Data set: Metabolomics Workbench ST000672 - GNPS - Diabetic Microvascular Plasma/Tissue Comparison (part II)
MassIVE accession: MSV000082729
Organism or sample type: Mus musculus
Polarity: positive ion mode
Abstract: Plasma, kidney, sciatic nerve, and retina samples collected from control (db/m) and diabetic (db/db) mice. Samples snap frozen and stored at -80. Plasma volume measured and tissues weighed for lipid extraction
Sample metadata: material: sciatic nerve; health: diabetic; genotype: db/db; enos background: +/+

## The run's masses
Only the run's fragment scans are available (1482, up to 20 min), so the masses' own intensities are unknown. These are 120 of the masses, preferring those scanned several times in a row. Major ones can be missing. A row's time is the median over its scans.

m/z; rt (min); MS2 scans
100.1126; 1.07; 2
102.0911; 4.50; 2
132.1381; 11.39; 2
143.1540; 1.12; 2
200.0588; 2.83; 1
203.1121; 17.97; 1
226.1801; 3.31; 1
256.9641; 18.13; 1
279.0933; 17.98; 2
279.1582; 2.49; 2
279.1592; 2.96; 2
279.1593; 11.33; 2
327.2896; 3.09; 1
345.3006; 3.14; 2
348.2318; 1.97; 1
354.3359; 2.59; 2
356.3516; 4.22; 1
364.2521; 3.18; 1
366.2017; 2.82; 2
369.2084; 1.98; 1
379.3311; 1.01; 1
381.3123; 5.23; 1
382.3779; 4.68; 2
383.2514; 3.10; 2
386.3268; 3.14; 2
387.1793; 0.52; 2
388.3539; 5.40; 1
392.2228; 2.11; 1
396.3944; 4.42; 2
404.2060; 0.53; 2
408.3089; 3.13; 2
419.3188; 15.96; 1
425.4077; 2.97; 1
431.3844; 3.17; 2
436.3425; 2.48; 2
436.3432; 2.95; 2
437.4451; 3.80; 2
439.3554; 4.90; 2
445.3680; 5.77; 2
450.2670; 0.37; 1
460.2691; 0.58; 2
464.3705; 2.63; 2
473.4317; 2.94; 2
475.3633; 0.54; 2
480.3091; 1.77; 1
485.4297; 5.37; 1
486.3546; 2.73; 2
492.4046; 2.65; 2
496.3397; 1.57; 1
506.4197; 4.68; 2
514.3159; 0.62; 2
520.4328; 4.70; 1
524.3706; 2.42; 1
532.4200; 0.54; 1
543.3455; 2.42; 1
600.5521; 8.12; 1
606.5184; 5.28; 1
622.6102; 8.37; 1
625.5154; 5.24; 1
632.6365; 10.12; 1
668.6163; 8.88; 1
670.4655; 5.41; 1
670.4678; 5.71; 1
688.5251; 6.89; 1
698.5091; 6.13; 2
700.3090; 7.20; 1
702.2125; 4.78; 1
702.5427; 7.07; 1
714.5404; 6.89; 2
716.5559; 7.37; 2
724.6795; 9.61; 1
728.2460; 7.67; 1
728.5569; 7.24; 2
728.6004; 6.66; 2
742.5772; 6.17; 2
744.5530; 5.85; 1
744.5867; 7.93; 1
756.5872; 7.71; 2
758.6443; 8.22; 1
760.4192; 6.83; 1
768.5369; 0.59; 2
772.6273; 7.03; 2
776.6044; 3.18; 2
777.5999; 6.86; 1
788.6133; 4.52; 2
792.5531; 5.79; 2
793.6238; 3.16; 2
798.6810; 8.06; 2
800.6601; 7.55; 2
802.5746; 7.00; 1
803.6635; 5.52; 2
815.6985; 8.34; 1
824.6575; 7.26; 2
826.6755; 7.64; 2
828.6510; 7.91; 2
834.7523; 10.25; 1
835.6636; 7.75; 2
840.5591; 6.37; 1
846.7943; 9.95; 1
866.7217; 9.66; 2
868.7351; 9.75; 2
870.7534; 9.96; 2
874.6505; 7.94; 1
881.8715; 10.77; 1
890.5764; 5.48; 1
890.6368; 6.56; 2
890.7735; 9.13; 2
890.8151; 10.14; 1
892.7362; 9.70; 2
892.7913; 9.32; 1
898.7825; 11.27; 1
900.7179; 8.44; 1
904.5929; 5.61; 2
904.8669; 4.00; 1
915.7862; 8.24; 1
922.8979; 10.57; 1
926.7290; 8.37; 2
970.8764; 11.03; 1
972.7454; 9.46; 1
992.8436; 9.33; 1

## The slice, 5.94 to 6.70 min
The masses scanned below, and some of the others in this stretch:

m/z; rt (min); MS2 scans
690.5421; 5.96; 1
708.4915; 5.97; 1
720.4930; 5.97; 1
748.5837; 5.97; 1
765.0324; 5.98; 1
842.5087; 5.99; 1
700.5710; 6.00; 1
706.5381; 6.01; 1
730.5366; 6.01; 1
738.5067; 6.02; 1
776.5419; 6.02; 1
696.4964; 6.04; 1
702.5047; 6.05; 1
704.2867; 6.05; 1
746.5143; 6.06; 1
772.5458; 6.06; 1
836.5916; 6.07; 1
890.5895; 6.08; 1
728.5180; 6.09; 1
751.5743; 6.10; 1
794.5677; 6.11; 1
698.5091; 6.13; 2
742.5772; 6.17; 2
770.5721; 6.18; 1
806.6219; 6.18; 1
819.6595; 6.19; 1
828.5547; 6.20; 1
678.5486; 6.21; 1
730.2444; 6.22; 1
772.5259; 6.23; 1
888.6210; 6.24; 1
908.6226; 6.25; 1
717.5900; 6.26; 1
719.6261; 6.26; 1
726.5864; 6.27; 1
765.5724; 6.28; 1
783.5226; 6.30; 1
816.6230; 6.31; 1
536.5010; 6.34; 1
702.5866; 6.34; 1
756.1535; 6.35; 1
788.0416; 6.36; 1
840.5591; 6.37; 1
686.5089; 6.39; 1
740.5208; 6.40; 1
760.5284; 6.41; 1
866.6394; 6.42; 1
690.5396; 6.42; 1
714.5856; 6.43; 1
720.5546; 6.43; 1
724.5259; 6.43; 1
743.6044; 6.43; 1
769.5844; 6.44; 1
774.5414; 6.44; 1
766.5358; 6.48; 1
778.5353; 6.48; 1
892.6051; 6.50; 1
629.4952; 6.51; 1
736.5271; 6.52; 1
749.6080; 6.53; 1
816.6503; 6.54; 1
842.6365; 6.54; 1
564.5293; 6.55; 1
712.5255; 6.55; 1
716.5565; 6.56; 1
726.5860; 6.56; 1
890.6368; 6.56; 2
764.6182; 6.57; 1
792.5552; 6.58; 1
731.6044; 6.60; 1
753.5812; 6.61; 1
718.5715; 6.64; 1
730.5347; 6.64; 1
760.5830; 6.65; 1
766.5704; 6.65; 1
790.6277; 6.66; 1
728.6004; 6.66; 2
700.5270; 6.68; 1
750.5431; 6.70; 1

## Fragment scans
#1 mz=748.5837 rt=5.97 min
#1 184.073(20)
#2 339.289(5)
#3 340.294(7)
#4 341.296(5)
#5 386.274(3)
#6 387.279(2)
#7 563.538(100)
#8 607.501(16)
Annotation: Tentative composition C41H83NO8P+. Likely class: Glycerophospholipids.
Peak assignments:
- 563.538 = C37H71O3+ (C4H12NO5P lost)
- 339.289 = C21H39O3+
- 184.073 = C5H15NO4P+

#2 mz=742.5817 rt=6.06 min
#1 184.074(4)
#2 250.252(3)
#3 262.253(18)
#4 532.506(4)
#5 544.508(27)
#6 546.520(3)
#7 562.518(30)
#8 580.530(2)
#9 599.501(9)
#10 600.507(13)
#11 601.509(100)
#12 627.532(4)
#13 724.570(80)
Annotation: Composition C42H80NO9+; not identified further. Likely class: Sphingolipids.
Peak assignments:
- 724.570 = C42H78NO8+ (H2O lost)
- 627.532 = C41H71O4+
- 599.501 = C39H67O4+
- 562.518 = C36H68NO3+ (C6H12O6 lost)
- 544.508 = C36H66NO2+ (C6H14O7 lost)
- 532.506 = C35H66NO2+
- 262.253 = C18H32N+

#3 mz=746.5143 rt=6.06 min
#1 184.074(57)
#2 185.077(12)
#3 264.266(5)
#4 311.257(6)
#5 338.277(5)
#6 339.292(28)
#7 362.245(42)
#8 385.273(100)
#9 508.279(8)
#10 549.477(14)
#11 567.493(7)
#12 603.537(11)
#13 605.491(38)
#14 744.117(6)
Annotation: Tentative composition C43H73NO7P+. A better scan would help confirm this.
Peak assignments:
- 603.537 = C39H71O4+ (C4H2NO3P lost)
- 362.245 = C18H37NO4P+
- 339.292 = C21H39O3+
- 311.257 = C19H35O3+
- 184.074 = C5H15NO4P+

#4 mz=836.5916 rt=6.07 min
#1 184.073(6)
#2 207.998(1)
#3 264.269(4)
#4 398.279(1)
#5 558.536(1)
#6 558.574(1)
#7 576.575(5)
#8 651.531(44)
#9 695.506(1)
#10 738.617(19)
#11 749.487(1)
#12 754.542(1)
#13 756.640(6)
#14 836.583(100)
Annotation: Losses from the precursor: SO3 to 756.640, H3PO4 to 738.617.

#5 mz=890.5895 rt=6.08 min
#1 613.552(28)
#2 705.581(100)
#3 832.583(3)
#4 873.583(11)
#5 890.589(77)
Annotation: Tentative composition C48H86NNaO10P+. This ion alone may not settle the call.
Peak assignments:
- 890.589 = C48H86NNaO10P+ precursor
- 873.583 = C48H85NNaO9P+•

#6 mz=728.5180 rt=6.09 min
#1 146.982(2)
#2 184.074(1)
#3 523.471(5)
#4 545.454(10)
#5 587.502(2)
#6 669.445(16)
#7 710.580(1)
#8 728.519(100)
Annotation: C38H76NNaO8P+; most likely C38H76NO8P as [M+Na]+. No structure assigned. Likely class: Glycerophospholipids.
Peak assignments:
- 728.519 = C38H76NNaO8P+ precursor
- 669.445 = C35H67NaO8P+ (C3H9N lost)
- 587.502 = C36H68NaO4+ (C2H8NO4P lost)
- 146.982 = C2H5NaO4P+

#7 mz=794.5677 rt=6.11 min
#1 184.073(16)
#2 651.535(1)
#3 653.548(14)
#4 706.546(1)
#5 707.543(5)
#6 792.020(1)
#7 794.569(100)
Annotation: Composition C45H81NO8P+; not identified further.

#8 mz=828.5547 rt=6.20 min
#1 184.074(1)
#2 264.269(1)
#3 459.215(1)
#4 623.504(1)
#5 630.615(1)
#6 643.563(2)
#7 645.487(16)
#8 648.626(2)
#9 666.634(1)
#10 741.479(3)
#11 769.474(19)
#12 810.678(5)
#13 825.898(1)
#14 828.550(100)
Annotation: C46H80NNaO8P+; most likely C46H80NO8P as [M+Na]+. No structure assigned. Likely class: Glycerophospholipids.
Peak assignments:
- 828.550 = C46H80NNaO8P+ precursor
- 769.474 = C43H71NaO8P+ (C3H9N lost)
- 264.269 = C18H34N+

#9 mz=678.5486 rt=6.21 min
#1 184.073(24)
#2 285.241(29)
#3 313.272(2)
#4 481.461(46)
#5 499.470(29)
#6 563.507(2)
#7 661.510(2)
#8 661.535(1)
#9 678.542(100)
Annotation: Ranked ion formulas (unconfirmed): C37H76NO9+ 0.32.

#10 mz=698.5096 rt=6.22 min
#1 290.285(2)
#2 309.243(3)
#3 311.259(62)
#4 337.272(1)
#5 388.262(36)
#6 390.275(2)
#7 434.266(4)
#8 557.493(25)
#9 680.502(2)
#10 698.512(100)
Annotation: Tentatively the lipid PE O-34:4 (C39H72NO7P, [M+H]+).
Peak assignments:
- 698.512 = C39H73NO7P+ precursor
- 557.493 = C37H65O3+ (C2H8NO4P lost)
- 434.266 = C21H41NO6P+
- 388.262 = C20H39NO4P+
- 311.259 = C19H35O3+
- 309.243 = C19H33O3+

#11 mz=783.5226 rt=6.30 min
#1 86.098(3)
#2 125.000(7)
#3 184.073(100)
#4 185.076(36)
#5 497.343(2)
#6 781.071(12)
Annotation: Likely the lipid PC 34:6;O (C42H72NO9P, [M+NH4]+).
Peak assignments:
- 184.073 = C5H15NO4P+
- 125.000 = C2H6O4P+

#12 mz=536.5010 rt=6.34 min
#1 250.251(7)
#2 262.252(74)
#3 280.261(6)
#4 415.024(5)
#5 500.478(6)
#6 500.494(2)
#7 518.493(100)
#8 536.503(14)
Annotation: C34H66NO3+; most likely C34H65NO3 as [M+H]+. No structure assigned. Likely class: Sphingolipids.
Peak assignments:
- 536.503 = C34H66NO3+ precursor
- 518.493 = C34H64NO2+ (H2O lost)
- 262.252 = C18H32N+

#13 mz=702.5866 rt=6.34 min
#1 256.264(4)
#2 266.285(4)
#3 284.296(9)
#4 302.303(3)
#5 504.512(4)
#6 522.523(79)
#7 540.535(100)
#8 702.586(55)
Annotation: [M+H]+ of C40H79NO8. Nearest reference: HexCer 34:0;O2; the fit is partial. Sum composition; the individual chains are not resolved. (hexosylceramide).
Peak assignments:
- 702.586 = C40H80NO8+ precursor
- 540.535 = C34H70NO3+ (C6H10O5 lost)
- 522.523 = C34H68NO2+ (C6H12O6 lost)
- 504.512 = C34H66NO+ (C6H14O7 lost)
- 284.296 = C18H38NO+
- 266.285 = C18H36N+
- 256.264 = C16H34NO+

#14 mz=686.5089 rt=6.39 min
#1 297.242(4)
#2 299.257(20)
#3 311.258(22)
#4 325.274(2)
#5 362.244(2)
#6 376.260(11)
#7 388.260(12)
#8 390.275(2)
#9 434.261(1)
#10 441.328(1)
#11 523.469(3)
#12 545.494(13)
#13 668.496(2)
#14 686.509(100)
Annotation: C38H73NO7P+; most likely C38H72NO7P as [M+H]+. No structure assigned. Likely class: Glycerophospholipids.
Peak assignments:
- 686.509 = C38H73NO7P+ precursor
- 545.494 = C36H65O3+ (C2H8NO4P lost)
- 390.275 = C24H38O4+•
- 388.260 = C20H39NO4P+
- 376.260 = C19H39NO4P+
- 362.244 = C18H37NO4P+
- 325.274 = C20H37O3+
- 311.258 = C19H35O3+
- 299.257 = C18H35O3+
- 297.242 = C18H33O3+

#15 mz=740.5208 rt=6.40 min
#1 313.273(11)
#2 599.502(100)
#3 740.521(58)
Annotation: Composition C41H75NO8P+; not identified further. Likely class: Glycerophospholipids.
Peak assignments:
- 740.521 = C41H75NO8P+ precursor
- 599.502 = C39H67O4+ (C2H8NO4P lost)
- 313.273 = C19H37O3+

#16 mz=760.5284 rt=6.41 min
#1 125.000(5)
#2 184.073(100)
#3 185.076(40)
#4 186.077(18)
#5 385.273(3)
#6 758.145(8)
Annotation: Lipid: PC O-36:8 (C44H74NO7P, [M+H]+). Only the total of carbons and double bonds is known.
Peak assignments:
- 184.073 = C5H15NO4P+
- 125.000 = C2H6O4P+

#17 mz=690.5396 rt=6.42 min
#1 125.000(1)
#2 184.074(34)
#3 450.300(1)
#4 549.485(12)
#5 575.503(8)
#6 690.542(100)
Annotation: Level 3: PC O-30:1 | C38H76NO7P | [M+H]+.
Peak assignments:
- 690.542 = C38H77NO7P+ precursor
- 575.503 = C37H67O4+
- 549.485 = C35H65O4+
- 184.074 = C5H15NO4P+

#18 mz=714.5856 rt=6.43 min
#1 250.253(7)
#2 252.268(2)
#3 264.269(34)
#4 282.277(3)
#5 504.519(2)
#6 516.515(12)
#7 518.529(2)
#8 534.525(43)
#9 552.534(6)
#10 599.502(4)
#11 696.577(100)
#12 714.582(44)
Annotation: hexosylceramide; HexCer 18:1;O2/17:0; C41H79NO8; [M+H]+. Double-bond positions are not determined.
Peak assignments:
- 714.582 = C41H80NO8+ precursor
- 696.577 = C41H78NO7+ (H2O lost)
- 599.502 = C39H67O4+
- 552.534 = C35H70NO3+ (C6H10O5 lost)
- 534.525 = C35H68NO2+ (C6H12O6 lost)
- 516.515 = C35H66NO+ (C6H14O7 lost)
- 264.269 = C18H34N+
- 250.253 = C17H32N+

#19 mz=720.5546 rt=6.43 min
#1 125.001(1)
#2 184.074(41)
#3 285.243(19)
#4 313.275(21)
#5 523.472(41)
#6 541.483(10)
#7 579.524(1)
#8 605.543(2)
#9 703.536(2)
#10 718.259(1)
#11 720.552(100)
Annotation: [M+H]+ of PC 31:0, C39H78NO8P (rule-based lipid annotation). Sum composition; the individual chains are not resolved.
Peak assignments:
- 720.552 = C39H79NO8P+ precursor
- 541.483 = C33H65O5+ (C6H14NO3P lost)
- 523.472 = C33H63O4+ (C6H16NO4P lost)
- 313.275 = C19H37O3+
- 285.243 = C17H33O3+
- 184.074 = C5H15NO4P+

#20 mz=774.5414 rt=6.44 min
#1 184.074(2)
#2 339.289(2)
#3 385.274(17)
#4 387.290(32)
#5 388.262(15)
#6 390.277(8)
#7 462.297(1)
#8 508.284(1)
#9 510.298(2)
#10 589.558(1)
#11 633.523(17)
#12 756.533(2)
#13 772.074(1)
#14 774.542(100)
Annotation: Composition C45H77NO7P+; not identified further. Likely class: Glycerophospholipids.
Peak assignments:
- 774.542 = C45H77NO7P+ precursor
- 756.533 = C45H75NO6P+ (H2O lost)
- 510.298 = C27H45NO6P+
- 387.290 = C25H39O3+
- 339.289 = C21H39O3+
- 184.074 = C5H15NO4P+

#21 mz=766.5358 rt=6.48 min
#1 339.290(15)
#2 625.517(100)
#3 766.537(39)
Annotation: Fragments are those of a phosphatidylethanolamine. Mass fits PE 38:5, C43H76NO8P, as [M+H]+.
Peak assignments:
- 766.537 = C43H77NO8P+ precursor
- 339.290 = C21H39O3+

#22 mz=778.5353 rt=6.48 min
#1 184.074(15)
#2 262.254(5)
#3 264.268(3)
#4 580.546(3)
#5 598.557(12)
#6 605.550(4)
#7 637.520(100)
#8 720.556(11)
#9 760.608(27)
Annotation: Composition C44H77NO8P+; not identified further. Likely class: Glycerophospholipids.
Peak assignments:
- 637.520 = C42H69O4+ (C2H8NO4P lost)
- 605.550 = C39H73O4+ (C5H4NO4P lost)
- 598.557 = C40H72NO2+ (C4H5O6P lost)
- 262.254 = C18H32N+
- 184.074 = C5H15NO4P+

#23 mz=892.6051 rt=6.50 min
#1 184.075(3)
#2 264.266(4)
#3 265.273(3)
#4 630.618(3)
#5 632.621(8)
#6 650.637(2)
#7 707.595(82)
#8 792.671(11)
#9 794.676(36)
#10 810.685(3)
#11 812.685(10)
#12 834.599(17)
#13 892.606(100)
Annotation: Fragments are those of a phosphatidylserine. Mass fits PS 44:6, C50H86NO10P, as [M+H]+. Only the total of carbons and double bonds is known.
Peak assignments:
- 892.606 = C50H87NO10P+ precursor
- 834.599 = C48H85NO8P+ (C2H2O2 lost)

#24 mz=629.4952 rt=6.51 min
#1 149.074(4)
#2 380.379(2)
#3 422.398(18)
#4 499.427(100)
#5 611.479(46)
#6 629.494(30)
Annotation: C35H69N2O5S+; most likely C35H68N2O5S as [M+H]+. No structure assigned.
Candidates for C35H68N2O5S [M+H]+, with the chance of each:
- CCCCCCCCCCCCCCCCCCCCCCCC(=O)SCCNC(=O)CCNC(=O)C(O)C(C)(C)CO (in silico) 11%
- something else 89%
Peak assignments:
- 629.494 = C35H69N2O5S+ precursor
- 611.479 = C35H67N2O4S+ (H2O lost)
- 422.398 = C27H52NO2+
- 149.074 = C5H13N2OS+

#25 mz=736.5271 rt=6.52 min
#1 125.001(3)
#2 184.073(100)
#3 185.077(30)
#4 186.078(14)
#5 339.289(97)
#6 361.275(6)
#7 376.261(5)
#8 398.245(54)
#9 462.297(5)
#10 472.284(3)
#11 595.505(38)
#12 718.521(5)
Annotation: Tentative composition C42H75NO7P+. Likely class: Glycerophospholipids.
Peak assignments:
- 718.521 = C42H73NO6P+ (H2O lost)
- 462.297 = C23H45NO6P+
- 398.245 = C21H37NO4P+
- 376.261 = C19H39NO4P+
- 361.275 = C23H37O3+
- 339.289 = C21H39O3+
- 184.073 = C5H15NO4P+

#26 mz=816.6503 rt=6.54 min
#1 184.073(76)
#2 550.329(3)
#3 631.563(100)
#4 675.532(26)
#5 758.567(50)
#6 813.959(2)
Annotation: Fragments are those of a phosphatidylcholine. Mass fits PC 38:1, C46H90NO8P, as [M+H]+.
Peak assignments:
- 758.567 = C42H81NO8P+ (C4H10 lost)
- 675.532 = C38H76O7P+ (C8H15NO lost)
- 631.563 = C41H75O4+
- 184.073 = C5H15NO4P+

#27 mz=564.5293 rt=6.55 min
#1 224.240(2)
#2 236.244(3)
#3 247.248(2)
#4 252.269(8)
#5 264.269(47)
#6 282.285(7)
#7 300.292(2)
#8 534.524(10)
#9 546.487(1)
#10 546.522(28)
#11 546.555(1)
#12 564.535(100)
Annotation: Tentatively the lipid Cer 36:2;O2 (C36H69NO3, [M+H]+).
Peak assignments:
- 564.535 = C36H70NO3+ precursor
- 546.522 = C36H68NO2+ (H2O lost)
- 534.524 = C35H68NO2+ (CH2O lost)
- 264.269 = C18H34N+
- 252.269 = C17H34N+

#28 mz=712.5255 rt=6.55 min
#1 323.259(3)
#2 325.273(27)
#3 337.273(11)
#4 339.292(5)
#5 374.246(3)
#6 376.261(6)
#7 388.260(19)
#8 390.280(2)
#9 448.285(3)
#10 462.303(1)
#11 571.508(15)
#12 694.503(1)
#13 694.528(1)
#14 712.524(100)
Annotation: C40H75NO7P+; most likely C40H74NO7P as [M+H]+. No structure assigned. Likely class: Glycerophospholipids.
Peak assignments:
- 712.524 = C40H75NO7P+ precursor
- 571.508 = C38H67O3+ (C2H8NO4P lost)
- 448.285 = C22H43NO6P+
- 390.280 = C27H36NO+
- 388.260 = C20H39NO4P+
- 376.261 = C19H39NO4P+
- 337.273 = C21H37O3+
- 325.273 = C20H37O3+
- 323.259 = C20H35O3+

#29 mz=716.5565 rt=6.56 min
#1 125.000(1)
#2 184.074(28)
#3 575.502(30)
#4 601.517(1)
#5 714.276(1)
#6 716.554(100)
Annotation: Level 3: PC O-32:2 | C40H78NO7P | [M+H]+. Only the total of carbons and double bonds is known.
Peak assignments:
- 716.554 = C40H79NO7P+ precursor
- 575.502 = C37H67O4+
- 184.074 = C5H15NO4P+

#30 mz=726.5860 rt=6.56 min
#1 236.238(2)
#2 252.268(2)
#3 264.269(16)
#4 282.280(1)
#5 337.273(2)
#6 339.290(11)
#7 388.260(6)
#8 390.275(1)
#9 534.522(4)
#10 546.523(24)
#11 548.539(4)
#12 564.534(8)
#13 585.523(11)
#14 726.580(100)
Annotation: Level 3: HexCer 18:1;O2/18:1 | C42H79NO8 | [M+H]+. Double-bond positions are not determined.
Peak assignments:
- 585.523 = C39H69O3+
- 564.534 = C36H70NO3+ (C6H10O5 lost)
- 548.539 = C36H70NO2+ (C6H10O6 lost)
- 546.523 = C36H68NO2+ (C6H12O6 lost)
- 534.522 = C35H68NO2+ (C7H12O6 lost)
- 388.260 = C24H36O4+•
- 339.290 = C21H39O3+
- 337.273 = C21H37O3+
- 282.280 = C18H36NO+
- 264.269 = C18H34N+
- 252.268 = C17H34N+
- 236.238 = C16H30N+

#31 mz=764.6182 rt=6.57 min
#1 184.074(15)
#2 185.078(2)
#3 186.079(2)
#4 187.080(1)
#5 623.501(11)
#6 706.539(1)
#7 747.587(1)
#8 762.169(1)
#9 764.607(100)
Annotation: Tentative composition C42H87NO8P+.
Peak assignments:
- 747.587 = C42H84O8P+ (NH3 lost)
- 706.539 = C38H77NO8P+ (C4H10 lost)
- 623.501 = C34H72O7P+ (C8H15NO lost)
- 184.074 = C5H15NO4P+

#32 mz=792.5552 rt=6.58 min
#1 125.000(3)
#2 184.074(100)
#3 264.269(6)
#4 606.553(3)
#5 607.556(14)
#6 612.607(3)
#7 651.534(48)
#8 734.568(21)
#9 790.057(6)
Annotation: Precursor ion composition C45H79NO8P+; no structure assigned.
Peak assignments:
- 264.269 = C18H34N+
- 184.074 = C5H15NO4P+

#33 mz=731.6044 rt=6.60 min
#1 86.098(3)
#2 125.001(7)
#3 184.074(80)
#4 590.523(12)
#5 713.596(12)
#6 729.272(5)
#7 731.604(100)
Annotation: [M+H]+ of SM 36:1;O2, C41H83N2O6P (rule-based lipid annotation). Only the total of carbons and double bonds is known.
Peak assignments:
- 731.604 = C41H84N2O6P+ precursor
- 713.596 = C41H82N2O5P+ (H2O lost)
- 184.074 = C5H15NO4P+
- 125.001 = C2H6O4P+

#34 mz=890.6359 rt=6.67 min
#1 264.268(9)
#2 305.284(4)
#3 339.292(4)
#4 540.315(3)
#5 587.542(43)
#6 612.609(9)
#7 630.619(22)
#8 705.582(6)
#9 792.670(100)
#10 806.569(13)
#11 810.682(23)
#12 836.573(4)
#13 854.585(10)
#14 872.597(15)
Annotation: C48H92NO11S+; most likely C48H91NO11S as [M+H]+. No structure assigned. Likely class: Sphingolipids.
Peak assignments:
- 810.682 = C48H92NO8+ (SO3 lost)
- 806.569 = C47H82O8S+•
- 792.670 = C48H90NO7+ (H2O4S lost)
- 630.619 = C42H80NO2+
- 339.292 = C21H39O3+
- 264.268 = C18H34N+

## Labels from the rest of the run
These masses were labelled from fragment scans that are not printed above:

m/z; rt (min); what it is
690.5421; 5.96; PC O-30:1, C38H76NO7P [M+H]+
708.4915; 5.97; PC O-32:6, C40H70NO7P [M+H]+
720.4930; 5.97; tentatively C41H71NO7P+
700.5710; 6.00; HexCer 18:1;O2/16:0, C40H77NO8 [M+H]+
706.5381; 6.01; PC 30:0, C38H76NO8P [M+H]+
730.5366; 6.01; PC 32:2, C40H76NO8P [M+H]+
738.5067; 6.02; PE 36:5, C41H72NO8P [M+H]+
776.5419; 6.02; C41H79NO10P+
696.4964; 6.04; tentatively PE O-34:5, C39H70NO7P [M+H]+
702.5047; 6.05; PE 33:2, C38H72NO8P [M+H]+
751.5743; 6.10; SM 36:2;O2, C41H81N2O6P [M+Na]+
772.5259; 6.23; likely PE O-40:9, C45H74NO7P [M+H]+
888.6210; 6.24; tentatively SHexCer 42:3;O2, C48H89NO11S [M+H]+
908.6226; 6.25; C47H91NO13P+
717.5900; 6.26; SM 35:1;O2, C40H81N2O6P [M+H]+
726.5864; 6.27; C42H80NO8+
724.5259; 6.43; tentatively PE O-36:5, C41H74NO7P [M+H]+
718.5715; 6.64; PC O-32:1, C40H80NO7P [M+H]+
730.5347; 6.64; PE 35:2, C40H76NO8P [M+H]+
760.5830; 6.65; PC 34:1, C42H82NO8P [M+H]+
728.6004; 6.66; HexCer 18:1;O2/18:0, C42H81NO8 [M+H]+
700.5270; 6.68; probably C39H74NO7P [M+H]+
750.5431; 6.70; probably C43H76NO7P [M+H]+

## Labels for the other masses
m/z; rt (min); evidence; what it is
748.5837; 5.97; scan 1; tentatively C41H83NO8P+
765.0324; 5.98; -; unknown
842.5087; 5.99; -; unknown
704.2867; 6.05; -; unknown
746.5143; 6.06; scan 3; tentatively C43H73NO7P+
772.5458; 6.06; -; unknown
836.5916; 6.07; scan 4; unknown
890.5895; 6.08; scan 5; tentatively C48H86NNaO10P+
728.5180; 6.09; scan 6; probably C38H76NO8P [M+Na]+
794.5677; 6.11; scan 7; probably C45H81NO8P+
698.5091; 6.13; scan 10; tentatively PE O-34:4, C39H72NO7P [M+H]+
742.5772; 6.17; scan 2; C42H80NO9+
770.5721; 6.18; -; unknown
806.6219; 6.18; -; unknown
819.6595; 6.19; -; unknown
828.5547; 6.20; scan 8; probably C46H80NO8P [M+Na]+
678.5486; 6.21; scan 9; unknown
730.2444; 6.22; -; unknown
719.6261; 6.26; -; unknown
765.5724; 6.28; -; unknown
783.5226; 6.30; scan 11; likely PC 34:6;O, C42H72NO9P [M+NH4]+
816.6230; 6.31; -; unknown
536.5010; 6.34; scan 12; probably C34H65NO3 [M+H]+
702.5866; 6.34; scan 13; tentatively HexCer 34:0;O2 or an isomer, C40H79NO8 [M+H]+
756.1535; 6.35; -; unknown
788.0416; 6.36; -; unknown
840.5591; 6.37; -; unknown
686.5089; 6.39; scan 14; probably C38H72NO7P [M+H]+
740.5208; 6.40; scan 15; C41H75NO8P+
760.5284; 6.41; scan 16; PC O-36:8, C44H74NO7P [M+H]+
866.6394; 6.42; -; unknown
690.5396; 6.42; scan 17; PC O-30:1, C38H76NO7P [M+H]+
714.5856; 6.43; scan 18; HexCer 18:1;O2/17:0, C41H79NO8 [M+H]+
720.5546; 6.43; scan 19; PC 31:0, C39H78NO8P [M+H]+
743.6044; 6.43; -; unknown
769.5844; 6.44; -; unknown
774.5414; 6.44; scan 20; C45H77NO7P+
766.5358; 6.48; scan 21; PE 38:5, C43H76NO8P [M+H]+
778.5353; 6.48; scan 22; C44H77NO8P+
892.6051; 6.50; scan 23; PS 44:6, C50H86NO10P [M+H]+
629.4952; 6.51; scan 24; probably C35H68N2O5S [M+H]+
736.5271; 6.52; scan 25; tentatively C42H75NO7P+
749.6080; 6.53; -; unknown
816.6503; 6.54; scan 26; PC 38:1, C46H90NO8P [M+H]+
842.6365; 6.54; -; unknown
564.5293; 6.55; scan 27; tentatively Cer 36:2;O2, C36H69NO3 [M+H]+
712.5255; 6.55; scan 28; probably C40H74NO7P [M+H]+
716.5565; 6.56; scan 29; PC O-32:2, C40H78NO7P [M+H]+
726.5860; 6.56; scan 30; HexCer 18:1;O2/18:1, C42H79NO8 [M+H]+
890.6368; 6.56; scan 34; probably C48H91NO11S [M+H]+
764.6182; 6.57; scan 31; tentatively C42H87NO8P+
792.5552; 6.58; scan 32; C45H79NO8P+
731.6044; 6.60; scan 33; SM 36:1;O2, C41H83N2O6P [M+H]+
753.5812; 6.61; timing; probably [M+Na]+ of the molecule that gives 731.6044 (SM 36:1;O2)
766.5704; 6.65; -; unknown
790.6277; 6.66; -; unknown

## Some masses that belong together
- At 6.60 min, 2 masses probably come from one molecule, SM 36:1;O2 (C41H83N2O6P): 731.6044 [M+H]+ and 753.5812 [M+Na]+.